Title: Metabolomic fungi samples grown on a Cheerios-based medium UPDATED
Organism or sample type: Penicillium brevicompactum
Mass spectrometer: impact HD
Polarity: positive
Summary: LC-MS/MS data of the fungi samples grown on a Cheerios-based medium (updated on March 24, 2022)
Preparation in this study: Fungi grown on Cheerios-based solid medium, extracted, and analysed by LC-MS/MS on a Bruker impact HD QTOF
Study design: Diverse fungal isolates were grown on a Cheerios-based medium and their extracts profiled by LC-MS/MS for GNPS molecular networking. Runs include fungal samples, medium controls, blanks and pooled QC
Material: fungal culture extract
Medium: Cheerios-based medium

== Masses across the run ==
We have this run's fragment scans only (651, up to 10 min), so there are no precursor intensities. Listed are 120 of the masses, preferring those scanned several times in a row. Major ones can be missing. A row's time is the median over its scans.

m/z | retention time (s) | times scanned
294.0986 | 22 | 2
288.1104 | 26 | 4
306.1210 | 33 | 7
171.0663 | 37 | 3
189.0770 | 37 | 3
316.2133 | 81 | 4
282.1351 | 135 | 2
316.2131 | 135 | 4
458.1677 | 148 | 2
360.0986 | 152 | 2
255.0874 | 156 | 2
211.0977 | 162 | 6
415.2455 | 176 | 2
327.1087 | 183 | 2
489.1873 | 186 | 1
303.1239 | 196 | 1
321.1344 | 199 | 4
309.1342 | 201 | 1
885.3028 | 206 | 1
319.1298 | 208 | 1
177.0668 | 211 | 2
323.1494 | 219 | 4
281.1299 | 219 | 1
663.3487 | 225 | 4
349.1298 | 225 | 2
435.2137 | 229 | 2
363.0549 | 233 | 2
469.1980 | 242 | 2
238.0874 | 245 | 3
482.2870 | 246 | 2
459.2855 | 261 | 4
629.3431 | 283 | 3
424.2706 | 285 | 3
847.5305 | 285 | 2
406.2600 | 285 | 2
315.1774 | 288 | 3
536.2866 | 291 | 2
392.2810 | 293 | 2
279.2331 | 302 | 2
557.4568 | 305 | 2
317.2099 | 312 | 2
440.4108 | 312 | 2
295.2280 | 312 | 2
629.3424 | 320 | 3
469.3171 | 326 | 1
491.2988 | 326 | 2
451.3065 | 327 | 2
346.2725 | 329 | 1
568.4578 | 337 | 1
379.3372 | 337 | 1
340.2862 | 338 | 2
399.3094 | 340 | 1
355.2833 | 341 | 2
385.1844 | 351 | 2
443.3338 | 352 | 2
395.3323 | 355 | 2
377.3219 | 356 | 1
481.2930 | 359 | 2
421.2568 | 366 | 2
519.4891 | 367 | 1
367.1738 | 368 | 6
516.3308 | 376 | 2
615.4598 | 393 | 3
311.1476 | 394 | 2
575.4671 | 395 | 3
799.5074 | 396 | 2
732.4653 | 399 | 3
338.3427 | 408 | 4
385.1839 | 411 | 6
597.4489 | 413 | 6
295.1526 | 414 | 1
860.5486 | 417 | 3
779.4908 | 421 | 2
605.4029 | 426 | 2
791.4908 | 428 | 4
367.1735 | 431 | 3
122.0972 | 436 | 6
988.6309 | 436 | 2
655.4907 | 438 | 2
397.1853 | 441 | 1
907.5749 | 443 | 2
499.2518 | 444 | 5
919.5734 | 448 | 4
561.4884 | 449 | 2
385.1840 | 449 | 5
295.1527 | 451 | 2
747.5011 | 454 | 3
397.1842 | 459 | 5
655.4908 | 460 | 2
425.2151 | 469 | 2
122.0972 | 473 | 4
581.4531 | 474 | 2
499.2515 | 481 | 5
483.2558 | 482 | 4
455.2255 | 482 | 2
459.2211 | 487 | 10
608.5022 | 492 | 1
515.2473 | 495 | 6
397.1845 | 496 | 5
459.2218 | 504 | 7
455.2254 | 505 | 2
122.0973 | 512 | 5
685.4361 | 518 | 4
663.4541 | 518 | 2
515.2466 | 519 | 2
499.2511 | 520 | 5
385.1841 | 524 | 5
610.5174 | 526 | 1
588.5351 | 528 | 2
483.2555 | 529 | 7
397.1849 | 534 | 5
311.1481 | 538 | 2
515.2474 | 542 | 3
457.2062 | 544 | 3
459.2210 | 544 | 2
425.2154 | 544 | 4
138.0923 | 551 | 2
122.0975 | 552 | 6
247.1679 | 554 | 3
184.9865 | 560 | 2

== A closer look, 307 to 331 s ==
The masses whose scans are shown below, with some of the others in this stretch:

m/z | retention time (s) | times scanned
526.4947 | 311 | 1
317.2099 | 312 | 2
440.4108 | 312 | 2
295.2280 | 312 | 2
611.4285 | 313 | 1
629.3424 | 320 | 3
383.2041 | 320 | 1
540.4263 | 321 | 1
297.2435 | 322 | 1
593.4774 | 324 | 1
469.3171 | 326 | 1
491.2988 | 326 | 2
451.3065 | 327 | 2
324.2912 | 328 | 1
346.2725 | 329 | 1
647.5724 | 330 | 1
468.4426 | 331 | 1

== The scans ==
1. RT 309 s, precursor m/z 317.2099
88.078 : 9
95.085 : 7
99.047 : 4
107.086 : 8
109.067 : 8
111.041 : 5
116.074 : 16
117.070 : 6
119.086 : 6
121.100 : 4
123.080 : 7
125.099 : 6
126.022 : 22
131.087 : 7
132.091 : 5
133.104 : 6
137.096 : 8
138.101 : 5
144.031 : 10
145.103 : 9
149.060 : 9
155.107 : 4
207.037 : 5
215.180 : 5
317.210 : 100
Low-mass fragments fit 119.086 C9H11+, 117.070 C9H9+, 109.067 C7H9O+, 107.086 C8H11+. No confident formula. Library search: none.

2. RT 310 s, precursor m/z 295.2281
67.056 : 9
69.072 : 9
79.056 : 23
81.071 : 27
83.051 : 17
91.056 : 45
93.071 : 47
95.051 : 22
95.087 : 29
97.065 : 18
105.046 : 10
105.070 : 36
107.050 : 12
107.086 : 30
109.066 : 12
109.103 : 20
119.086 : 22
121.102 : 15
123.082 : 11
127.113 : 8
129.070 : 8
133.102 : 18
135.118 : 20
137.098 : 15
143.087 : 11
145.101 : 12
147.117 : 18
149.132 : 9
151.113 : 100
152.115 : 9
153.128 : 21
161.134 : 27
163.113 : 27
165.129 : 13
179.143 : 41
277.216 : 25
Likely formula C18H30O3 ([M+H]+, ion C18H31O3+). Estimated probability 0.82.
Peak formulas, by exact mass:
- 277.216: C18H29O2+ (H2O lost)
- 179.143: C12H19O+ (C6H12O2 lost)
- 165.129: C11H17O+ (C7H14O2 lost)
- 163.113: C11H15O+ (C7H16O2 lost)
- 161.134: C12H17+ (C6H14O3 lost)
- 153.128: C10H17O+ (C8H14O2 lost)
- 151.113: C10H15O+ (C8H16O2 lost)
- 149.132: C11H17+ (C7H14O3 lost)
- 147.117: C11H15+ (C7H16O3 lost)
- 145.101: C11H13+
- 143.087: C11H11+
- 137.098: C9H13O+ (C9H18O2 lost)
- 135.118: C10H15+ (C8H16O3 lost)
- 133.102: C10H13+ (C8H18O3 lost)
- 129.070: C10H9+
- 127.113: C8H15O+ (C10H16O2 lost)
- 123.082: C8H11O+ (C10H20O2 lost)
- 121.102: C9H13+ (C9H18O3 lost)
- 119.086: C9H11+ (C9H20O3 lost)
- 109.103: C8H13+ (C10H18O3 lost)
- 109.066: C7H9O+ (C11H22O2 lost)
- 107.086: C8H11+ (C10H20O3 lost)
- 107.050: C7H7O+ (C11H24O2 lost)
- 105.070: C8H9+ (C10H22O3 lost)
- 97.065: C6H9O+ (C12H22O2 lost)
- 95.087: C7H11+
- 95.051: C6H7O+
- 93.071: C7H9+
- 91.056: C7H7+
- 83.051: C5H7O+
- 81.071: C6H9+
- 79.056: C6H7+

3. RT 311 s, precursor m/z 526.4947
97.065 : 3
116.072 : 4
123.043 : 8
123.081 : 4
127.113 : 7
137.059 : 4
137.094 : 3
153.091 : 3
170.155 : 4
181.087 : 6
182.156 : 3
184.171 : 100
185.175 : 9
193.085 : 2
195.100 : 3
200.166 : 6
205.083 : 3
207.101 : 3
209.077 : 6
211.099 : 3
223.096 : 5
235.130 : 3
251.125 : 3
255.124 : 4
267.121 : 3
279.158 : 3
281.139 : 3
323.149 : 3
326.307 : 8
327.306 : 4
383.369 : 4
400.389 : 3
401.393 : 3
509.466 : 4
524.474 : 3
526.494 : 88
Candidate ion formulas, none certain: C31H64N3O3+, score 0.15. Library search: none.

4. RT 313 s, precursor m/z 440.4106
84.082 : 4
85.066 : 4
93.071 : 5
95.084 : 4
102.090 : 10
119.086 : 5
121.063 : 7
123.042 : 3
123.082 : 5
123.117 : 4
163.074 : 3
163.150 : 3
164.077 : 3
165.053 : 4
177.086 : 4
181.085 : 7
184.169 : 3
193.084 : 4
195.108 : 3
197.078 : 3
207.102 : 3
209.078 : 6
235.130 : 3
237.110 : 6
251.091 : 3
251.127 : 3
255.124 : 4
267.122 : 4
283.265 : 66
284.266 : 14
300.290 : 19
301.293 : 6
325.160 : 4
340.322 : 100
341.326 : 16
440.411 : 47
Best ion formula, uncertain: C27H54NO3+. A better scan would help confirm this. Estimated probability 0.81.
Peak formulas, by exact mass:
- 440.411: C27H54NO3+ precursor
- 340.322: C21H42NO2+ (C6H12O lost)
- 300.290: C18H38NO2+ (C9H16O lost)
- 283.265: C18H35O2+ (C9H19NO lost)
- 123.082: C8H11O+
- 119.086: C9H11+
- 93.071: C7H9+
- 85.066: C5H9O+
- 84.082: C5H10N+

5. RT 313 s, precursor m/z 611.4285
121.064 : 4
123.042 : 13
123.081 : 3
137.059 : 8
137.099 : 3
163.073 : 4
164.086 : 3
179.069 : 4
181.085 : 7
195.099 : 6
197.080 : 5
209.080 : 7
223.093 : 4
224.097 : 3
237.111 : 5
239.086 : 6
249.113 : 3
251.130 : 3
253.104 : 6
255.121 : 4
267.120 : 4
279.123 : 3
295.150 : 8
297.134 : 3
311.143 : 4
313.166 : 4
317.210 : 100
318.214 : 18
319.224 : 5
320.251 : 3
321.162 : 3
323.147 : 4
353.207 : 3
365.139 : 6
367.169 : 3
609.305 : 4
Comes out with scan 2, and together they fit one molecule, C18H30O3, as [M+H]+ there and [2M+Na]+ here. A weak lead: FA 18:3;O, C18H30O3, [2M+Na]+. Another ion of the same compound would help confirm this. Estimated probability 0.65.
Peak formulas, by exact mass:
- 319.224: C18H32NaO3+
- 317.210: C18H30NaO3+
- 255.121: C11H20NaO5+
- 237.111: C11H18NaO4+
- 197.080: C8H14NaO4+
- 181.085: C8H14NaO3+
- 163.073: C8H12NaO2+

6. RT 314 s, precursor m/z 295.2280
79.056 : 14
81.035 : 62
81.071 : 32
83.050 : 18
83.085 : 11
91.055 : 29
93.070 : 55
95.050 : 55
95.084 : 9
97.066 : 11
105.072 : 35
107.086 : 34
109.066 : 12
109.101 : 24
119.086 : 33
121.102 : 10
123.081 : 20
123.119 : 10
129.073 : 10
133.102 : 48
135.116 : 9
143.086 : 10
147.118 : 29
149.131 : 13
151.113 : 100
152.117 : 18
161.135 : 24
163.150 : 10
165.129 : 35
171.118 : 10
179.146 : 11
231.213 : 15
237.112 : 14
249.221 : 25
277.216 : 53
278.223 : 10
Comes out with scan 5, and together they fit one molecule, C18H30O3, as [2M+Na]+ there and [M+H]+ here. A weak lead: FA 18:3;O, C18H30O3, [M+H]+. Estimated probability 0.53.
Peak formulas, by exact mass:
- 277.216: C18H29O2+ (H2O lost)
- 249.221: C17H29O+ (CH2O2 lost)
- 231.213: C17H27+ (CH2O2 + H2O lost)
- 165.129: C11H17O+ (C7H14O2 lost)
- 163.150: C12H19+ (C6H12O3 lost)
- 161.135: C12H17+ (C6H14O3 lost)
- 151.113: C10H15O+ (C8H16O2 lost)
- 147.118: C11H15+ (C7H16O3 lost)
- 143.086: C11H11+
- 133.102: C10H13+ (C8H18O3 lost)
- 123.119: C9H15+ (C9H16O3 lost)
- 123.081: C8H11O+ (C10H20O2 lost)
- 121.102: C9H13+ (C9H18O3 lost)
- 119.086: C9H11+ (C9H20O3 lost)
- 109.101: C8H13+ (C10H18O3 lost)
- 109.066: C7H9O+ (C11H22O2 lost)
- 107.086: C8H11+ (C10H20O3 lost)
- 105.072: C8H9+ (C10H22O3 lost)
- 97.066: C6H9O+ (C12H22O2 lost)
- 95.050: C6H7O+
- 93.070: C7H9+
- 91.055: C7H7+
- 83.085: C6H11+
- 83.050: C5H7O+
- 81.071: C6H9+
- 81.035: C5H5O+
- 79.056: C6H7+

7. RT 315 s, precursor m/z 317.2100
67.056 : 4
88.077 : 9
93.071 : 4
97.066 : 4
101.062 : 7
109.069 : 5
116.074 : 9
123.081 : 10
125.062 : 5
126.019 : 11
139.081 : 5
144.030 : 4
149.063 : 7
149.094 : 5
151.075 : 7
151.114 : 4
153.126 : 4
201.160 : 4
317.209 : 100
Appears at about the same time as scan 5, and together they fit one molecule, C18H30O3, as [2M+Na]+ there and [M+Na]+ here. So this ion is probably C18H30NaO3+.

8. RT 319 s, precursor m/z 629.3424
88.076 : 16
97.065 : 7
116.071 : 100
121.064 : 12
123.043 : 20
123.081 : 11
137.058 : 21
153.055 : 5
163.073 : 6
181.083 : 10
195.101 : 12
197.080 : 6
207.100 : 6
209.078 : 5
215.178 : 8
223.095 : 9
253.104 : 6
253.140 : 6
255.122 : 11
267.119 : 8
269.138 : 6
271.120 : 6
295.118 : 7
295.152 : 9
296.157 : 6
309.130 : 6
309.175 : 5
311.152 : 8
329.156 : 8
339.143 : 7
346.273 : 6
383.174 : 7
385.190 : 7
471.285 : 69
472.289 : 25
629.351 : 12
Low-mass fragments fit 116.071 C5H10NO2+, 88.076 C4H10NO+. No confident formula. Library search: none.

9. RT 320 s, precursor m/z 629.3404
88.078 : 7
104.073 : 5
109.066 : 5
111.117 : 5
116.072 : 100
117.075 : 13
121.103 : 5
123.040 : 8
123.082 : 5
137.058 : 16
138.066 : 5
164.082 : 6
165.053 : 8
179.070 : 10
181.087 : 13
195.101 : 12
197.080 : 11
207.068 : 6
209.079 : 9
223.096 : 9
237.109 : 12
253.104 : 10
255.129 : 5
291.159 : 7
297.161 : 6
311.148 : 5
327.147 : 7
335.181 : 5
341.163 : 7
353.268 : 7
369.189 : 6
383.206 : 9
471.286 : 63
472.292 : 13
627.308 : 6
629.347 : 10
Low-mass fragments fit 121.103 C9H13+, 116.072 C5H10NO2+, 111.117 C8H15+, 88.078 C4H10NO+. No confident formula. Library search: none.

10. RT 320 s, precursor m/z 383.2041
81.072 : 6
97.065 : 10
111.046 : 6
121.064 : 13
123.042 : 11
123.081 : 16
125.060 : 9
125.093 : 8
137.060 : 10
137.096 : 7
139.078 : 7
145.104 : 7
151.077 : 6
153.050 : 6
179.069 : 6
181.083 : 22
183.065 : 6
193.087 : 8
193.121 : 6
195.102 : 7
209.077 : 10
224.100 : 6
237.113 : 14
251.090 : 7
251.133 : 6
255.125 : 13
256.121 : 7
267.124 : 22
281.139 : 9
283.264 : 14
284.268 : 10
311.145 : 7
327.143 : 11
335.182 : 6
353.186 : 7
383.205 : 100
Neutral losses: C4H8 to 327.143. Low-mass fragments fit 151.077 C9H11O2+, 111.046 C6H7O2+. No confident formula. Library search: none.

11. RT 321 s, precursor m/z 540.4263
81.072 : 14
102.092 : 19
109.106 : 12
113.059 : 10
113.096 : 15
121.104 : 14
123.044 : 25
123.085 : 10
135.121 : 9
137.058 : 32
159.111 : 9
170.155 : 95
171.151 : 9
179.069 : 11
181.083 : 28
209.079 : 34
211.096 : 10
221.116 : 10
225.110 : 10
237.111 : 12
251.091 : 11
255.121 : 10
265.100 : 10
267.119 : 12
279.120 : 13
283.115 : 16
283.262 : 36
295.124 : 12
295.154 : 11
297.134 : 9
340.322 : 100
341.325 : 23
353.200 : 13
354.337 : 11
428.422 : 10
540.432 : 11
Best ion formula, uncertain: C31H58NO6+. A better scan would help confirm this.

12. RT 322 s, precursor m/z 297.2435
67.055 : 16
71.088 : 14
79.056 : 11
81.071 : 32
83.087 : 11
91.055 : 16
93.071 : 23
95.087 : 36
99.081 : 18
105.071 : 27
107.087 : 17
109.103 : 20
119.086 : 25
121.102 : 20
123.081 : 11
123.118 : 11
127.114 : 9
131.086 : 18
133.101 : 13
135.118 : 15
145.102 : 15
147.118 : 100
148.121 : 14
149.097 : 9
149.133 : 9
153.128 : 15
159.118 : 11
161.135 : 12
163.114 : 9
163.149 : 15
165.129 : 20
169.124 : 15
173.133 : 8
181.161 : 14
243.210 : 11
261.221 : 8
Ion formula C18H33O3+; adduct and structure open. Estimated probability 1.00.
Peak formulas, by exact mass:
- 261.221: C18H29O+ (2 H2O lost)
- 181.161: C12H21O+ (C6H12O2 lost)
- 169.124: C10H17O2+ (C8H16O lost)
- 165.129: C11H17O+ (C7H16O2 lost)
- 163.149: C12H19+ (C6H14O3 lost)
- 163.114: C11H15O+
- 161.135: C12H17+
- 159.118: C12H15+
- 153.128: C10H17O+ (C8H16O2 lost)
- 149.133: C11H17+ (C7H16O3 lost)
- 149.097: C10H13O+
- 147.118: C11H15+
- 145.102: C11H13+
- 135.118: C10H15+ (C8H18O3 lost)
- 133.101: C10H13+
- 131.086: C10H11+
- 127.114: C8H15O+ (C10H18O2 lost)
- 123.118: C9H15+ (C9H18O3 lost)
- 123.081: C8H11O+ (C10H22O2 lost)
- 121.102: C9H13+ (C9H20O3 lost)
- 119.086: C9H11+
- 109.103: C8H13+ (C10H20O3 lost)
- 107.087: C8H11+ (C10H22O3 lost)
- 105.071: C8H9+
- 99.081: C6H11O+ (C12H22O2 lost)
- 95.087: C7H11+
- 93.071: C7H9+
- 91.055: C7H7+
- 83.087: C6H11+
- 81.071: C6H9+
- 67.055: C5H7+

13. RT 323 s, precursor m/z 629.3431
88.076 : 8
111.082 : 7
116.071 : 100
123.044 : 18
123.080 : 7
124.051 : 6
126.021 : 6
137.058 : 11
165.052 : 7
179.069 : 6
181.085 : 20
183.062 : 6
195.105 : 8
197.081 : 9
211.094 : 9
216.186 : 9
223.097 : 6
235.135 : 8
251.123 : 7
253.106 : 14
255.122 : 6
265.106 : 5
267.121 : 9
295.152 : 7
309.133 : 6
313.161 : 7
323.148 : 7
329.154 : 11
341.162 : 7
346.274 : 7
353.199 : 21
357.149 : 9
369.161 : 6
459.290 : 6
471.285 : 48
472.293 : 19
Low-mass fragments fit 116.071 C5H10NO2+, 111.082 C7H11O+, 88.076 C4H10NO+. No confident formula. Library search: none.

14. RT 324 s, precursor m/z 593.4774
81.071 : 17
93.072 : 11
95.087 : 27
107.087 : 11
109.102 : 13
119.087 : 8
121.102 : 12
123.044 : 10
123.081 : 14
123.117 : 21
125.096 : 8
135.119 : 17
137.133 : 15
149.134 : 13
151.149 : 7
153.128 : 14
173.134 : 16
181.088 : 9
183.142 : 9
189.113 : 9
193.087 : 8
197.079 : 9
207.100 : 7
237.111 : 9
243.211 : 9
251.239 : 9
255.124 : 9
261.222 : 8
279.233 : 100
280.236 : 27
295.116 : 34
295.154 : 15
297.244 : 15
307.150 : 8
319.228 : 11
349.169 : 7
Ion formula C36H65O6+; adduct and structure open. Estimated probability 1.00.
Peak formulas, by exact mass:
- 319.228: C20H31O3+
- 297.244: C18H33O3+
- 295.154: C16H23O5+
- 279.233: C18H31O2+
- 261.222: C18H29O+
- 255.124: C13H19O5+
- 251.239: C17H31O+
- 243.211: C18H27+
- 193.087: C11H13O3+
- 189.113: C9H17O4+
- 181.088: C10H13O3+
- 173.134: C13H17+
- 153.128: C10H17O+
- 151.149: C11H19+
- 149.134: C11H17+
- 137.133: C10H17+
- 135.119: C10H15+
- 125.096: C8H13O+
- 123.117: C9H15+
- 123.081: C8H11O+
- 121.102: C9H13+
- 119.087: C9H11+
- 109.102: C8H13+
- 107.087: C8H11+
- 95.087: C7H11+
- 81.071: C6H9+

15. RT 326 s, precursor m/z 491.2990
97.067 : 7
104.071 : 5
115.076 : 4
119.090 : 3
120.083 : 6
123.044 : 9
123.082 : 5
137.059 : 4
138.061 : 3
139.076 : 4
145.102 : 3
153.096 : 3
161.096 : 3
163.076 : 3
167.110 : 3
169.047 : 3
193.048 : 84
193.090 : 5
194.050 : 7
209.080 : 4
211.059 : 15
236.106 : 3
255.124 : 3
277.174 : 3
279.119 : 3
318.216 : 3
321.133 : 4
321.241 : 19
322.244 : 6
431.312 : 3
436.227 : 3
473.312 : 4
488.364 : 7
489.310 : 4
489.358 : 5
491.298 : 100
Low-mass fragments fit 123.082 C8H11O+, 104.071 C4H10NO2+. No confident formula. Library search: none.

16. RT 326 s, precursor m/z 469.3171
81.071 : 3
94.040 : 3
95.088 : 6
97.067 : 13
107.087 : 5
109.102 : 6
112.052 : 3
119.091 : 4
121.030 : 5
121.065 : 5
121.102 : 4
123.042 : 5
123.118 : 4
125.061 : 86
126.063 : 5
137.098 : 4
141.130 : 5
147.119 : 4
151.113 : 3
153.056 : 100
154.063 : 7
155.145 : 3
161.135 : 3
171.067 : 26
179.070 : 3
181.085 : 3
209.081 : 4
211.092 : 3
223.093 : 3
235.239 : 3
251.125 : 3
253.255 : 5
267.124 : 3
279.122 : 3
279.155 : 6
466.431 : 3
Low-mass fragments fit 141.130 C9H17O+, 109.102 C8H13+, 107.087 C8H11+. No confident formula. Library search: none.

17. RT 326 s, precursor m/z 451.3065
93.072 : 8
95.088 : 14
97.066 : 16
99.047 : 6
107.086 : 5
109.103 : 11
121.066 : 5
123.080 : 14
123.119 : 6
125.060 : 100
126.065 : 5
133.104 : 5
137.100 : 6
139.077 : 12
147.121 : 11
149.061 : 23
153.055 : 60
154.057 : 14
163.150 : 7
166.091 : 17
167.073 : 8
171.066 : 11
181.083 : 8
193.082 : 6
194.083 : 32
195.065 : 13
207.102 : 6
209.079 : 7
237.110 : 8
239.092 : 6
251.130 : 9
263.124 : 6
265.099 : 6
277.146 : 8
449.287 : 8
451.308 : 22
Low-mass fragments fit 163.150 C12H19+, 139.077 C8H11O2+, 123.119 C9H15+. No confident formula. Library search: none.

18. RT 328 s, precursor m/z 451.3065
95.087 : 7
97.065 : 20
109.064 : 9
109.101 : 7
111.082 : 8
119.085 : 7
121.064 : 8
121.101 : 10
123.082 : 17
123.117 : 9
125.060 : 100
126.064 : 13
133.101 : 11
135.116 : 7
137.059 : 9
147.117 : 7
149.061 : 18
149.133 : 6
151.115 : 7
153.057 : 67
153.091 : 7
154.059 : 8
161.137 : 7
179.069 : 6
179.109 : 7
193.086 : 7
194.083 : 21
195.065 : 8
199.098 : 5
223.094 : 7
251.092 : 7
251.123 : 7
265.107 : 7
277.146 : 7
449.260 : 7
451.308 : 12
Low-mass fragments fit 111.082 C7H11O+, 95.087 C7H11+. No confident formula. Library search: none.

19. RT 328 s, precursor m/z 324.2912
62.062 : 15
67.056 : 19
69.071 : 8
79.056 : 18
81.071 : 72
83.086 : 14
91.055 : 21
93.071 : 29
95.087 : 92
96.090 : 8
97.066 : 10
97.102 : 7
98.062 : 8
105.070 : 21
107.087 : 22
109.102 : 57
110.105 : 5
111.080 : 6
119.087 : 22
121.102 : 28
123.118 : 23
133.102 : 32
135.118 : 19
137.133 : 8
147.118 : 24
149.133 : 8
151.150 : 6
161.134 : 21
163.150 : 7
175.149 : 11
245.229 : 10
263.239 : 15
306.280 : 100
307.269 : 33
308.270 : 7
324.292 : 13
Ion formula C20H38NO2+; adduct and structure open. Estimated probability 1.00.
Peak formulas, by exact mass:
- 324.292: C20H38NO2+ precursor
- 306.280: C20H36NO+ (H2O lost)
- 263.239: C18H31O+ (C2H7NO lost)
- 245.229: C18H29+
- 175.149: C13H19+
- 163.150: C12H19+ (C8H19NO2 lost)
- 161.134: C12H17+
- 151.150: C11H19+ (C9H19NO2 lost)
- 149.133: C11H17+ (C9H21NO2 lost)
- 147.118: C11H15+
- 137.133: C10H17+ (C10H21NO2 lost)
- 135.118: C10H15+ (C10H23NO2 lost)
- 133.102: C10H13+
- 123.118: C9H15+
- 121.102: C9H13+
- 119.087: C9H11+
- 111.080: C7H11O+
- 109.102: C8H13+
- 107.087: C8H11+
- 105.070: C8H9+
- 98.062: C5H8NO+
- 97.102: C7H13+
- 97.066: C6H9O+
- 95.087: C7H11+
- 93.071: C7H9+
- 91.055: C7H7+
- 83.086: C6H11+
- 81.071: C6H9+
- 79.056: C6H7+
- 69.071: C5H9+
- 67.056: C5H7+

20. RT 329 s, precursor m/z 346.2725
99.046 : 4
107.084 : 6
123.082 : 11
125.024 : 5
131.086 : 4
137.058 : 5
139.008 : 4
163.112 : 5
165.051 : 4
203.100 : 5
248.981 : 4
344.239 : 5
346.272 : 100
Probably NAE 18:2, C20H37NO2, as [M+Na]+. Another ion of the same compound would help confirm this. Estimated probability 0.78.
Peak formulas, by exact mass:
- 346.272: C20H37NNaO2+ precursor
- 163.112: C11H15O+
- 131.086: C10H11+
- 123.082: C8H11O+
- 99.046: C5H7O2+

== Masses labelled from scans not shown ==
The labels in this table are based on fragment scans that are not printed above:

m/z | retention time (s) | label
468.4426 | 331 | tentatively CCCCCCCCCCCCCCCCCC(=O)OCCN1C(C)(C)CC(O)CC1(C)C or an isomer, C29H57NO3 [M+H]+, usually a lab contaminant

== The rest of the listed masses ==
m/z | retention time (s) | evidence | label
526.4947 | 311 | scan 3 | unassigned
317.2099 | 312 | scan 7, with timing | probably [M+Na]+ of the molecule that gives 295.2280 (tentatively FA 18:3;O)
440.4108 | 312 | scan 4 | tentatively C27H54NO3+
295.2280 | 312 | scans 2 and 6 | tentatively FA 18:3;O, C18H30O3 [M+H]+
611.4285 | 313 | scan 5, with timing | probably [2M+Na]+ of the molecule that gives 295.2280 (tentatively FA 18:3;O)
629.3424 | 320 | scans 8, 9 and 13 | unassigned
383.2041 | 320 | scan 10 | unassigned
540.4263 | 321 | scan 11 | tentatively C31H58NO6+
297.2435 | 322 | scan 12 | C18H33O3+
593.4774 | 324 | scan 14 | C36H65O6+
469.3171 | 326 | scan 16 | unassigned
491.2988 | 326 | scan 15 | unassigned
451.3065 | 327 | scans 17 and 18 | unassigned
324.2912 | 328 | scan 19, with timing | probably [M+H]+ of the molecule that gives 346.2725 (likely NAE 18:2)
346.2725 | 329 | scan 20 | likely NAE 18:2, C20H37NO2 [M+Na]+
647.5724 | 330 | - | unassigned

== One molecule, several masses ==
- At 312 s, 3 masses probably come from one molecule, tentatively FA 18:3;O (C18H30O3): 295.2280 [M+H]+, 317.2099 [M+Na]+ and 611.4285 [2M+Na]+.
- At 329 s, 2 masses probably come from one molecule, likely NAE 18:2 (C20H37NO2): 346.2725 [M+Na]+ and 324.2912 [M+H]+.